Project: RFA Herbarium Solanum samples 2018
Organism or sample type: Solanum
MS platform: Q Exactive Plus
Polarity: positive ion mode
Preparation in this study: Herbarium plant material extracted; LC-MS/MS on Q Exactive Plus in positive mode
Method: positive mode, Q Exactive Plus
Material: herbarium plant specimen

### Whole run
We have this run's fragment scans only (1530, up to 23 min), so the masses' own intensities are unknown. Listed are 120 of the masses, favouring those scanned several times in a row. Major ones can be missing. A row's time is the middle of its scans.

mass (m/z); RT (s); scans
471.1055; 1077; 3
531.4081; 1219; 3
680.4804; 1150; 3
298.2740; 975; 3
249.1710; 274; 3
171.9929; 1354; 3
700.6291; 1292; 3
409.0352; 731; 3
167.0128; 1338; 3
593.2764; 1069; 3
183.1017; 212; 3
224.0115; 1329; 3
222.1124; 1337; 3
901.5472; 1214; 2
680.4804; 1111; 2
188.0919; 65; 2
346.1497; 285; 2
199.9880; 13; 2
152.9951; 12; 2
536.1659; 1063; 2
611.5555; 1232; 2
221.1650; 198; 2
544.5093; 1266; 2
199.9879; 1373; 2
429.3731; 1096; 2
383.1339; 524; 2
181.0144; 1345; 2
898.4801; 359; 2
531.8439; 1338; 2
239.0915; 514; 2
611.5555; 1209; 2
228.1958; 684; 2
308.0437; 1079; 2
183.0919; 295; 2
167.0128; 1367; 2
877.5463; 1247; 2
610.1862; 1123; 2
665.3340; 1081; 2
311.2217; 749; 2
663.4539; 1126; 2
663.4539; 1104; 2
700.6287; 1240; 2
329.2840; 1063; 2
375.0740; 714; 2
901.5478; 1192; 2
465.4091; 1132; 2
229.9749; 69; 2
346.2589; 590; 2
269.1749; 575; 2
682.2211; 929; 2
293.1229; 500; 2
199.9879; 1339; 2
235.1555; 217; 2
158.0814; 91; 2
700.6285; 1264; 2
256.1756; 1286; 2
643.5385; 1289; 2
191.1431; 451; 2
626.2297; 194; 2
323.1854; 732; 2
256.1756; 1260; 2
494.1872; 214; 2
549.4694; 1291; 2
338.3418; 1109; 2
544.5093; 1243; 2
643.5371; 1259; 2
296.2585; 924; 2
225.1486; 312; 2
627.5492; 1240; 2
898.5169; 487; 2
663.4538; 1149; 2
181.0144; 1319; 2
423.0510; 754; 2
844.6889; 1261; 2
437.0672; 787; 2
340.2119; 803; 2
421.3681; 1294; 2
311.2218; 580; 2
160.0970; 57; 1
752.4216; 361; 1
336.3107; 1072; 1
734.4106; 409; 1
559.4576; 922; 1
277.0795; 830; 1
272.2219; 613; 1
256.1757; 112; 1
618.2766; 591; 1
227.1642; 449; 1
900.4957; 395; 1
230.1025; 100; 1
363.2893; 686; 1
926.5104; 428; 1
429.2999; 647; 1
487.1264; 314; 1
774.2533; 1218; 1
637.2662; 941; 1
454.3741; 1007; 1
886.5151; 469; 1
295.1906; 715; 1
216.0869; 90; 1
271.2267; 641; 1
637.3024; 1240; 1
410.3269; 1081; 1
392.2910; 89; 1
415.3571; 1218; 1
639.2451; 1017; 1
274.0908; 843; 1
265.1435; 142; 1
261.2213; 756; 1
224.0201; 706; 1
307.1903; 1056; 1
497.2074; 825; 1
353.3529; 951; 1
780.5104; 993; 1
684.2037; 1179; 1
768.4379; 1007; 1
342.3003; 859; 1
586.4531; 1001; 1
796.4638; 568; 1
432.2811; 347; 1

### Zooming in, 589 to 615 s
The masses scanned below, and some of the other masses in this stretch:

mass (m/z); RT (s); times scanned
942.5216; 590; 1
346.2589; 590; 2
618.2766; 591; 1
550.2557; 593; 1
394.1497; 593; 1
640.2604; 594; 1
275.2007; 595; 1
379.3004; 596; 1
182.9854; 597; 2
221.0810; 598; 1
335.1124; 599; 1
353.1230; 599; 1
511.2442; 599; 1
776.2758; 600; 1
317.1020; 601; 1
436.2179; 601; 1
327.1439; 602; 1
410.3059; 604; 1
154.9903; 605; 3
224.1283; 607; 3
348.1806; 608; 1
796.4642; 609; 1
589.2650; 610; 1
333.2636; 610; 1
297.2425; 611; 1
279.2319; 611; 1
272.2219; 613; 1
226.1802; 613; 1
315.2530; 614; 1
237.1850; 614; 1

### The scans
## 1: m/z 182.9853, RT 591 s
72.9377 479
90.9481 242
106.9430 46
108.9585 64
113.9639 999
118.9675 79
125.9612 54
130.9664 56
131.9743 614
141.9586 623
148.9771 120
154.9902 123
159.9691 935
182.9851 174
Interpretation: Reads as inorganic or metal-containing ion.

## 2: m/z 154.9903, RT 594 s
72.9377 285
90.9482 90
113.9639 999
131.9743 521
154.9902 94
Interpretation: Reads as inorganic or metal-containing ion.

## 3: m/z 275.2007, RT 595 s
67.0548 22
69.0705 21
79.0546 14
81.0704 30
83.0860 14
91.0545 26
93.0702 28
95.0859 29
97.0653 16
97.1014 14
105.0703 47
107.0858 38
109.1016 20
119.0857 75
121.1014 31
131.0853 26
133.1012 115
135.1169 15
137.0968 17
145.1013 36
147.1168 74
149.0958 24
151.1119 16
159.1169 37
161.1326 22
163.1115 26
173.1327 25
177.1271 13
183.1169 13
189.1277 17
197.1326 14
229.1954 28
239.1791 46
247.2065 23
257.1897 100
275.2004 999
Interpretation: Ion formula C18H27O2+; adduct and structure open.
Annotated peaks:
- 67.0548 C5H7+
- 69.0705 C5H9+
- 79.0546 C6H7+
- 81.0704 C6H9+
- 83.0860 C6H11+
- 91.0545 C7H7+
- 93.0702 C7H9+
- 95.0859 C7H11+
- 97.0653 C6H9O+
- 97.1014 C7H13+
- 105.0703 C8H9+
- 107.0858 C8H11+
- 109.1016 C8H13+
- 119.0857 C9H11+
- 121.1014 C9H13+
- 131.0853 C10H11+
- 133.1012 C10H13+
- 135.1169 C10H15+
- 137.0968 C9H13O+
- 145.1013 C11H13+
- 147.1168 C11H15+
- 149.0958 C10H13O+
- 151.1119 C10H15O+
- 159.1169 C12H15+
- 161.1326 C12H17+
- 163.1115 C11H15O+
- 173.1327 C13H17+
- 177.1271 C12H17O+ (C6H10O lost)
- 189.1277 C13H17O+ (C5H10O lost)
- 197.1326 C15H17+
- 229.1954 C17H25+ (CH2O2 lost)
- 239.1791 C18H23+ (2 H2O lost)
- 247.2065 C17H27O+ (CO lost)
- 257.1897 C18H25O+ (H2O lost)
- 275.2004 C18H27O2+ (precursor)

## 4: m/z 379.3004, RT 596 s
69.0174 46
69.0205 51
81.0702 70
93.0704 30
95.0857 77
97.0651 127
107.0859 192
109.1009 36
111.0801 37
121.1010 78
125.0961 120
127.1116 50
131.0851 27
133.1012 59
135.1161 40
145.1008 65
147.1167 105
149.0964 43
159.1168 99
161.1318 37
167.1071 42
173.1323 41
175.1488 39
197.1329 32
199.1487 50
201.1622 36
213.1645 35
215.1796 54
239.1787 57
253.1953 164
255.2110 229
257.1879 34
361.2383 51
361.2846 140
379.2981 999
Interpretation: Ranked ion formulas (unconfirmed): C27H39O+ 0.52. Under C27H39O+: peaks explained: 255.2110 C19H27+, 253.1953 C19H25+, 239.1787 C18H23+, 215.1796 C16H23+, 213.1645 C16H21+, 199.1487 C15H19+, 197.1329 C15H17+, 175.1488 C13H19+, 173.1323 C13H17+, 161.1318 C12H17+, 159.1168 C12H15+, 149.0964 C10H13O+, 147.1167 C11H15+, 145.1008 C11H13+, 135.1161 C10H15+, 133.1012 C10H13+, 131.0851 C10H11+, 127.1116 C8H15O+, 125.0961 C8H13O+, 121.1010 C9H13+, 111.0801 C7H11O+, 109.1009 C8H13+, 107.0859 C8H11+, 97.0651 C6H9O+, 95.0857 C7H11+, 93.0704 C7H9+, 81.0702 C6H9+.

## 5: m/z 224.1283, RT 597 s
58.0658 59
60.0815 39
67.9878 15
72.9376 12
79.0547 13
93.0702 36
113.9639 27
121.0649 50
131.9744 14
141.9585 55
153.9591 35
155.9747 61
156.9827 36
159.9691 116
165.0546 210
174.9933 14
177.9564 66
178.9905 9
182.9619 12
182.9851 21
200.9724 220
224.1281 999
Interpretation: Best ion formula, uncertain: C12H18NO3+.

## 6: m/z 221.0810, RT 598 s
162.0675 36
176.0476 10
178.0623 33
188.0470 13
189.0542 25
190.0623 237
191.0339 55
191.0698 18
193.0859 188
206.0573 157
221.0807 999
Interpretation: Ion formula C12H13O4+; adduct and structure open. May be an in-source fragment.
Annotated peaks:
- 162.0675 C10H10O2+•
- 178.0623 C10H10O3+•
- 189.0542 C11H9O3+ (CH4O lost)
- 190.0623 C11H10O3+•
- 191.0339 C10H7O4+ (C2H6 lost)
- 191.0698 C11H11O3+ (CH2O lost)
- 193.0859 C11H13O3+ (CO lost)
- 206.0573 C11H10O4+•
- 221.0807 C12H13O4+ (precursor)

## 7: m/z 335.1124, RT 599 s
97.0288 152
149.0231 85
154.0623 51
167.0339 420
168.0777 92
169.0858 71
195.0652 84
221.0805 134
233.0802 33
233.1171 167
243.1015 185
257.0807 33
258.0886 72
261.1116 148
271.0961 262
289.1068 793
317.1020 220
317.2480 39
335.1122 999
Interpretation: Ion formula C17H19O7+; adduct and structure open.
Annotated peaks:
- 97.0288 C5H5O2+
- 149.0231 C8H5O3+
- 167.0339 C8H7O4+
- 168.0777 C9H12O3+•
- 169.0858 C9H13O3+
- 195.0652 C10H11O4+
- 221.0805 C12H13O4+
- 233.0802 C13H13O4+
- 233.1171 C14H17O3+
- 243.1015 C15H15O3+ (C2H4O4 lost)
- 257.0807 C15H13O4+ (C2H6O3 lost)
- 261.1116 C15H17O4+ (C2H2O3 lost)
- 271.0961 C16H15O4+ (CH2O2 + H2O lost)
- 289.1068 C16H17O5+ (CH2O2 lost)
- 317.1020 C17H17O6+ (H2O lost)
- 335.1122 C17H19O7+ (precursor)

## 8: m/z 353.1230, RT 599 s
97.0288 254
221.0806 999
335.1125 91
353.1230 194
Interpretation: Ion formula C17H21O8+; adduct and structure open.
Annotated peaks:
- 97.0288 C5H5O2+
- 221.0806 C12H13O4+
- 335.1125 C17H19O7+ (H2O lost)
- 353.1230 C17H21O8+ (precursor)

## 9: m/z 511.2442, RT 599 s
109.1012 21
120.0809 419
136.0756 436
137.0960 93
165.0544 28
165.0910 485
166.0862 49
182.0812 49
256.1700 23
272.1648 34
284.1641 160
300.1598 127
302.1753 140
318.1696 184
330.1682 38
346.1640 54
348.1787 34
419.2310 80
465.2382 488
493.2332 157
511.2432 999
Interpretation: Ion C28H35N2O7+, likely [M+H]+ of C28H34N2O7; structure open.
Annotated peaks:
- 109.1012 C8H13+
- 120.0809 C8H10N+
- 136.0756 C8H10NO+
- 137.0960 C9H13O+
- 165.0544 C9H9O3+
- 165.0910 C10H13O2+
- 166.0862 C9H12NO2+
- 182.0812 C9H12NO3+
- 256.1700 C17H22NO+
- 272.1648 C17H22NO2+
- 284.1641 C18H22NO2+
- 300.1598 C18H22NO3+
- 302.1753 C18H24NO3+
- 318.1696 C18H24NO4+
- 346.1640 C19H24NO5+
- 465.2382 C27H33N2O5+ (CH2O2 lost)
- 493.2332 C28H33N2O6+ (H2O lost)
- 511.2432 C28H35N2O7+ (precursor)

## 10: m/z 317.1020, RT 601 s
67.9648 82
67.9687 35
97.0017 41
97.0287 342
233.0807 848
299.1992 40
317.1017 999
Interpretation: Best ion formula, uncertain: C17H17O6+. May be an in-source fragment.
Annotated peaks:
- 97.0287 C5H5O2+
- 233.0807 C13H13O4+ (C4H4O2 lost)
- 317.1017 C17H17O6+ (precursor)

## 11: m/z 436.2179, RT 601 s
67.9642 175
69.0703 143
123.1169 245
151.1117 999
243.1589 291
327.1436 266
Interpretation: Best ion formula, uncertain: C19H34NO10+.
Annotated peaks:
- 69.0703 C5H9+
- 123.1169 C9H15+
- 151.1117 C10H15O+
- 243.1589 C13H23O4+
- 327.1436 C16H23O7+
Possible structures for C19H30O10 [M+NH4]+ (probability):
- O=C(O)CCCCCCCCC1OC(O)CC1C1(O)C(=O)OC2C(O)COC21O, p=0.13
- something else, p=0.87

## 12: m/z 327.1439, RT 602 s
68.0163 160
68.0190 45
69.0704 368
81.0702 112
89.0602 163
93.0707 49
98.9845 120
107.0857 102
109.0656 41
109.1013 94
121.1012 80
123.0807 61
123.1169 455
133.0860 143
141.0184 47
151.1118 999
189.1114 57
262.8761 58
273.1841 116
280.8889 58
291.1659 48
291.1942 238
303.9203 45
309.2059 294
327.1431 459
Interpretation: Ion formula C16H23O7+; adduct and structure open.
Annotated peaks:
- 69.0704 C5H9+
- 81.0702 C6H9+
- 89.0602 C4H9O2+
- 93.0707 C7H9+
- 107.0857 C8H11+
- 109.0656 C7H9O+
- 109.1013 C8H13+
- 121.1012 C9H13+
- 123.0807 C8H11O+
- 123.1169 C9H15+
- 133.0860 C6H13O3+
- 141.0184 C6H5O4+
- 151.1118 C10H15O+
- 189.1114 C9H17O4+
- 327.1431 C16H23O7+ (precursor)

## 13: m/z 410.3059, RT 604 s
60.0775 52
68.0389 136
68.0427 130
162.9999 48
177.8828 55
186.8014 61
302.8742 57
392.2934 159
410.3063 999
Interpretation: Best ion formula, uncertain: C27H40NO2+.

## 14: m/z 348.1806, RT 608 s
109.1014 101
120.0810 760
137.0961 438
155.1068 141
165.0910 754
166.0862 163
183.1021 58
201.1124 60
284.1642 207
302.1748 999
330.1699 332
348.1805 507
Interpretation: Ion C19H26NO5+, likely [M+H]+ of C19H25NO5; structure open.
Annotated peaks:
- 109.1014 C8H13+
- 120.0810 C8H10N+
- 137.0961 C9H13O+
- 155.1068 C9H15O2+
- 165.0910 C10H13O2+
- 166.0862 C9H12NO2+
- 183.1021 C10H15O3+
- 201.1124 C10H17O4+
- 284.1642 C18H22NO2+ (CH2O2 + H2O lost)
- 302.1748 C18H24NO3+ (CH2O2 lost)
- 330.1699 C19H24NO4+ (H2O lost)
- 348.1805 C19H26NO5+ (precursor)
Possible structures for C19H25NO5 [M+H]+ (probability):
- CC(C(=O)O)C1CCC(C(=O)NC(Cc2ccccc2)C(=O)O)CC1, p=0.11
- something else, p=0.89

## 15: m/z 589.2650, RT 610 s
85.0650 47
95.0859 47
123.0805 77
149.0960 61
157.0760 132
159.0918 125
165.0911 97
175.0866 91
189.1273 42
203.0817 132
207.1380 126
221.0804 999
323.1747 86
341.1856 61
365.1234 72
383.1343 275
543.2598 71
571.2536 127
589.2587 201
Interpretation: Precursor loses H2O to 571.2536. Small ions: 165.0911 C10H13O2+, 159.0918 C10H11N2+, 157.0760 C10H9N2+, 149.0960 C10H13O+, 123.0805 C8H11O+. Ranked ion formulas (unconfirmed): C32H37N4O7+ 0.24.

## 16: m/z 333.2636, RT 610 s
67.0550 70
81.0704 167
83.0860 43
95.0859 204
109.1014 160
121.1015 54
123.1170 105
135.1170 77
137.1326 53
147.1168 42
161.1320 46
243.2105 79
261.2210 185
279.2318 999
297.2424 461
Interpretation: Ion C18H37O5+, likely [M+H]+ of C18H36O5; structure open.
Annotated peaks:
- 67.0550 C5H7+
- 81.0704 C6H9+
- 83.0860 C6H11+
- 95.0859 C7H11+
- 109.1014 C8H13+
- 121.1015 C9H13+
- 123.1170 C9H15+
- 135.1170 C10H15+
- 137.1326 C10H17+
- 147.1168 C11H15+
- 161.1320 C12H17+
- 243.2105 C18H27+
- 261.2210 C18H29O+
- 279.2318 C18H31O2+ (3 H2O lost)
- 297.2424 C18H33O3+ (2 H2O lost)

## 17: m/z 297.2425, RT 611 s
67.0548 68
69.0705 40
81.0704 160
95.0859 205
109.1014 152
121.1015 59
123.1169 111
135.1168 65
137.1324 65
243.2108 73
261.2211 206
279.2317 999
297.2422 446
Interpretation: Appears at about the same time as scan 16, and the two masses fit one molecule, C18H36O5, as [M+H]+ there and [M+H-2H2O]+ here. So this ion is probably C18H33O3+.
Annotated peaks:
- 67.0548 C5H7+
- 69.0705 C5H9+
- 81.0704 C6H9+
- 95.0859 C7H11+
- 109.1014 C8H13+
- 121.1015 C9H13+
- 123.1169 C9H15+
- 135.1168 C10H15+
- 137.1324 C10H17+
- 243.2108 C18H27+ (3 H2O lost)
- 261.2211 C18H29O+ (2 H2O lost)
- 279.2317 C18H31O2+ (H2O lost)
- 297.2422 C18H33O3+ (precursor)

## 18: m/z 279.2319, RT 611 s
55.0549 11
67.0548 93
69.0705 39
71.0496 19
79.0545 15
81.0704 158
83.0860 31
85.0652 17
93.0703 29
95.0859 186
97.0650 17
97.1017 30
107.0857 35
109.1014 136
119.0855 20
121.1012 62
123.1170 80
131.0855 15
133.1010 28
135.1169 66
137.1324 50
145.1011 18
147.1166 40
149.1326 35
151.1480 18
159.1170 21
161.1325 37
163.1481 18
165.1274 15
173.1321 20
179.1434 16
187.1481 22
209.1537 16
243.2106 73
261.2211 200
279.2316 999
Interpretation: Ion formula C18H31O2+; adduct and structure open. May be an in-source fragment.
Annotated peaks:
- 55.0549 C4H7+
- 67.0548 C5H7+
- 69.0705 C5H9+
- 71.0496 C4H7O+
- 79.0545 C6H7+
- 81.0704 C6H9+
- 83.0860 C6H11+
- 85.0652 C5H9O+
- 93.0703 C7H9+
- 95.0859 C7H11+
- 97.0650 C6H9O+
- 97.1017 C7H13+
- 107.0857 C8H11+
- 109.1014 C8H13+
- 119.0855 C9H11+
- 121.1012 C9H13+
- 123.1170 C9H15+
- 131.0855 C10H11+
- 133.1010 C10H13+
- 135.1169 C10H15+
- 137.1324 C10H17+
- 145.1011 C11H13+
- 147.1166 C11H15+
- 149.1326 C11H17+
- 151.1480 C11H19+
- 161.1325 C12H17+
- 163.1481 C12H19+
- 165.1274 C11H17O+
- 179.1434 C12H19O+
- 209.1537 C13H21O2+ (C5H10 lost)
- 243.2106 C18H27+ (2 H2O lost)
- 261.2211 C18H29O+ (H2O lost)
- 279.2316 C18H31O2+ (precursor)

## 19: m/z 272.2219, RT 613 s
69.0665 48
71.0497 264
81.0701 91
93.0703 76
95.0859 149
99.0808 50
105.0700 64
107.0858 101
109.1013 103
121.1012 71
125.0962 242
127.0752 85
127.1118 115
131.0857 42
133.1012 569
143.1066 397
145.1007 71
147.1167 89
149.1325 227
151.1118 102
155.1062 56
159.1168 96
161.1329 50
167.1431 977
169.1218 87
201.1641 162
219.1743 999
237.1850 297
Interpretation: Ion C15H30NO3+, likely [M+NH4]+ of C15H26O3; structure open.
Annotated peaks:
- 71.0497 C4H7O+
- 81.0701 C6H9+
- 93.0703 C7H9+
- 95.0859 C7H11+
- 99.0808 C6H11O+
- 105.0700 C8H9+
- 107.0858 C8H11+
- 109.1013 C8H13+
- 121.1012 C9H13+
- 125.0962 C8H13O+
- 127.0752 C7H11O2+
- 127.1118 C8H15O+
- 131.0857 C10H11+
- 133.1012 C10H13+
- 143.1066 C8H15O2+
- 145.1007 C11H13+
- 147.1167 C11H15+
- 149.1325 C11H17+
- 155.1062 C9H15O2+
- 159.1168 C12H15+
- 161.1329 C12H17+
- 167.1431 C11H19O+
- 169.1218 C10H17O2+
- 201.1641 C15H21+
- 219.1743 C15H23O+ (2 H2O + NH3 lost)
- 237.1850 C15H25O2+ (H2O + NH3 lost)

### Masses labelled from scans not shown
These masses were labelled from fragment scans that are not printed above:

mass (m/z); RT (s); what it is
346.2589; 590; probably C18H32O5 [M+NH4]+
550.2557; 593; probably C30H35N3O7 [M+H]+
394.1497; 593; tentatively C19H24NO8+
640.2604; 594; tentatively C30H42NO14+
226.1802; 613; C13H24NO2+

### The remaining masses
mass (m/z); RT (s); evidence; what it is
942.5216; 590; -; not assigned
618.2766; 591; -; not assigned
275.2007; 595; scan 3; C18H27O2+
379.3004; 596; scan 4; not assigned
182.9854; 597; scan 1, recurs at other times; probably an inorganic or metal-containing ion (perhaps background, or a peak's tail)
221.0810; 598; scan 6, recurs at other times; C12H13O4+ (perhaps background, or a peak's tail)
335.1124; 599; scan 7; C17H19O7+
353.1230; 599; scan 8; C17H21O8+
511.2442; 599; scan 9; probably C28H34N2O7 [M+H]+
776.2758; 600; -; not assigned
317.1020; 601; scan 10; tentatively C17H17O6+
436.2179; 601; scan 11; tentatively C19H34NO10+
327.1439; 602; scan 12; C16H23O7+
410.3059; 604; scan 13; tentatively C27H40NO2+
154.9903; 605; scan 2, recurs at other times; probably an inorganic or metal-containing ion (perhaps background, or a peak's tail)
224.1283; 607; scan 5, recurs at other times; tentatively C12H18NO3+ (perhaps background, or a peak's tail)
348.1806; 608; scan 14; probably C19H25NO5 [M+H]+
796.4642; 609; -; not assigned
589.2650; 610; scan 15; not assigned
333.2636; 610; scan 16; probably C18H36O5 [M+H]+
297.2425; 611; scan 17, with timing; probably [M+H-2H2O]+ of the molecule that gives 333.2636 (C18H36O5)
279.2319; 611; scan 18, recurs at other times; C18H31O2+ (perhaps background, or a peak's tail)
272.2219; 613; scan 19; probably C15H26O3 [M+NH4]+
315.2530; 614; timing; probably [M+H-H2O]+ of the molecule that gives 333.2636 (C18H36O5)
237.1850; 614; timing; probably [M+H-H2O]+ of the molecule that gives 272.2219 (C15H26O3)

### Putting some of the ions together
- At 610 s, 3 masses probably come from one molecule, C18H36O5: 333.2636 [M+H]+, 315.2530 [M+H-H2O]+ and 297.2425 [M+H-2H2O]+.
- At 613 s, 2 masses probably come from one molecule, C15H26O3: 272.2219 [M+NH4]+ and 237.1850 [M+H-H2O]+.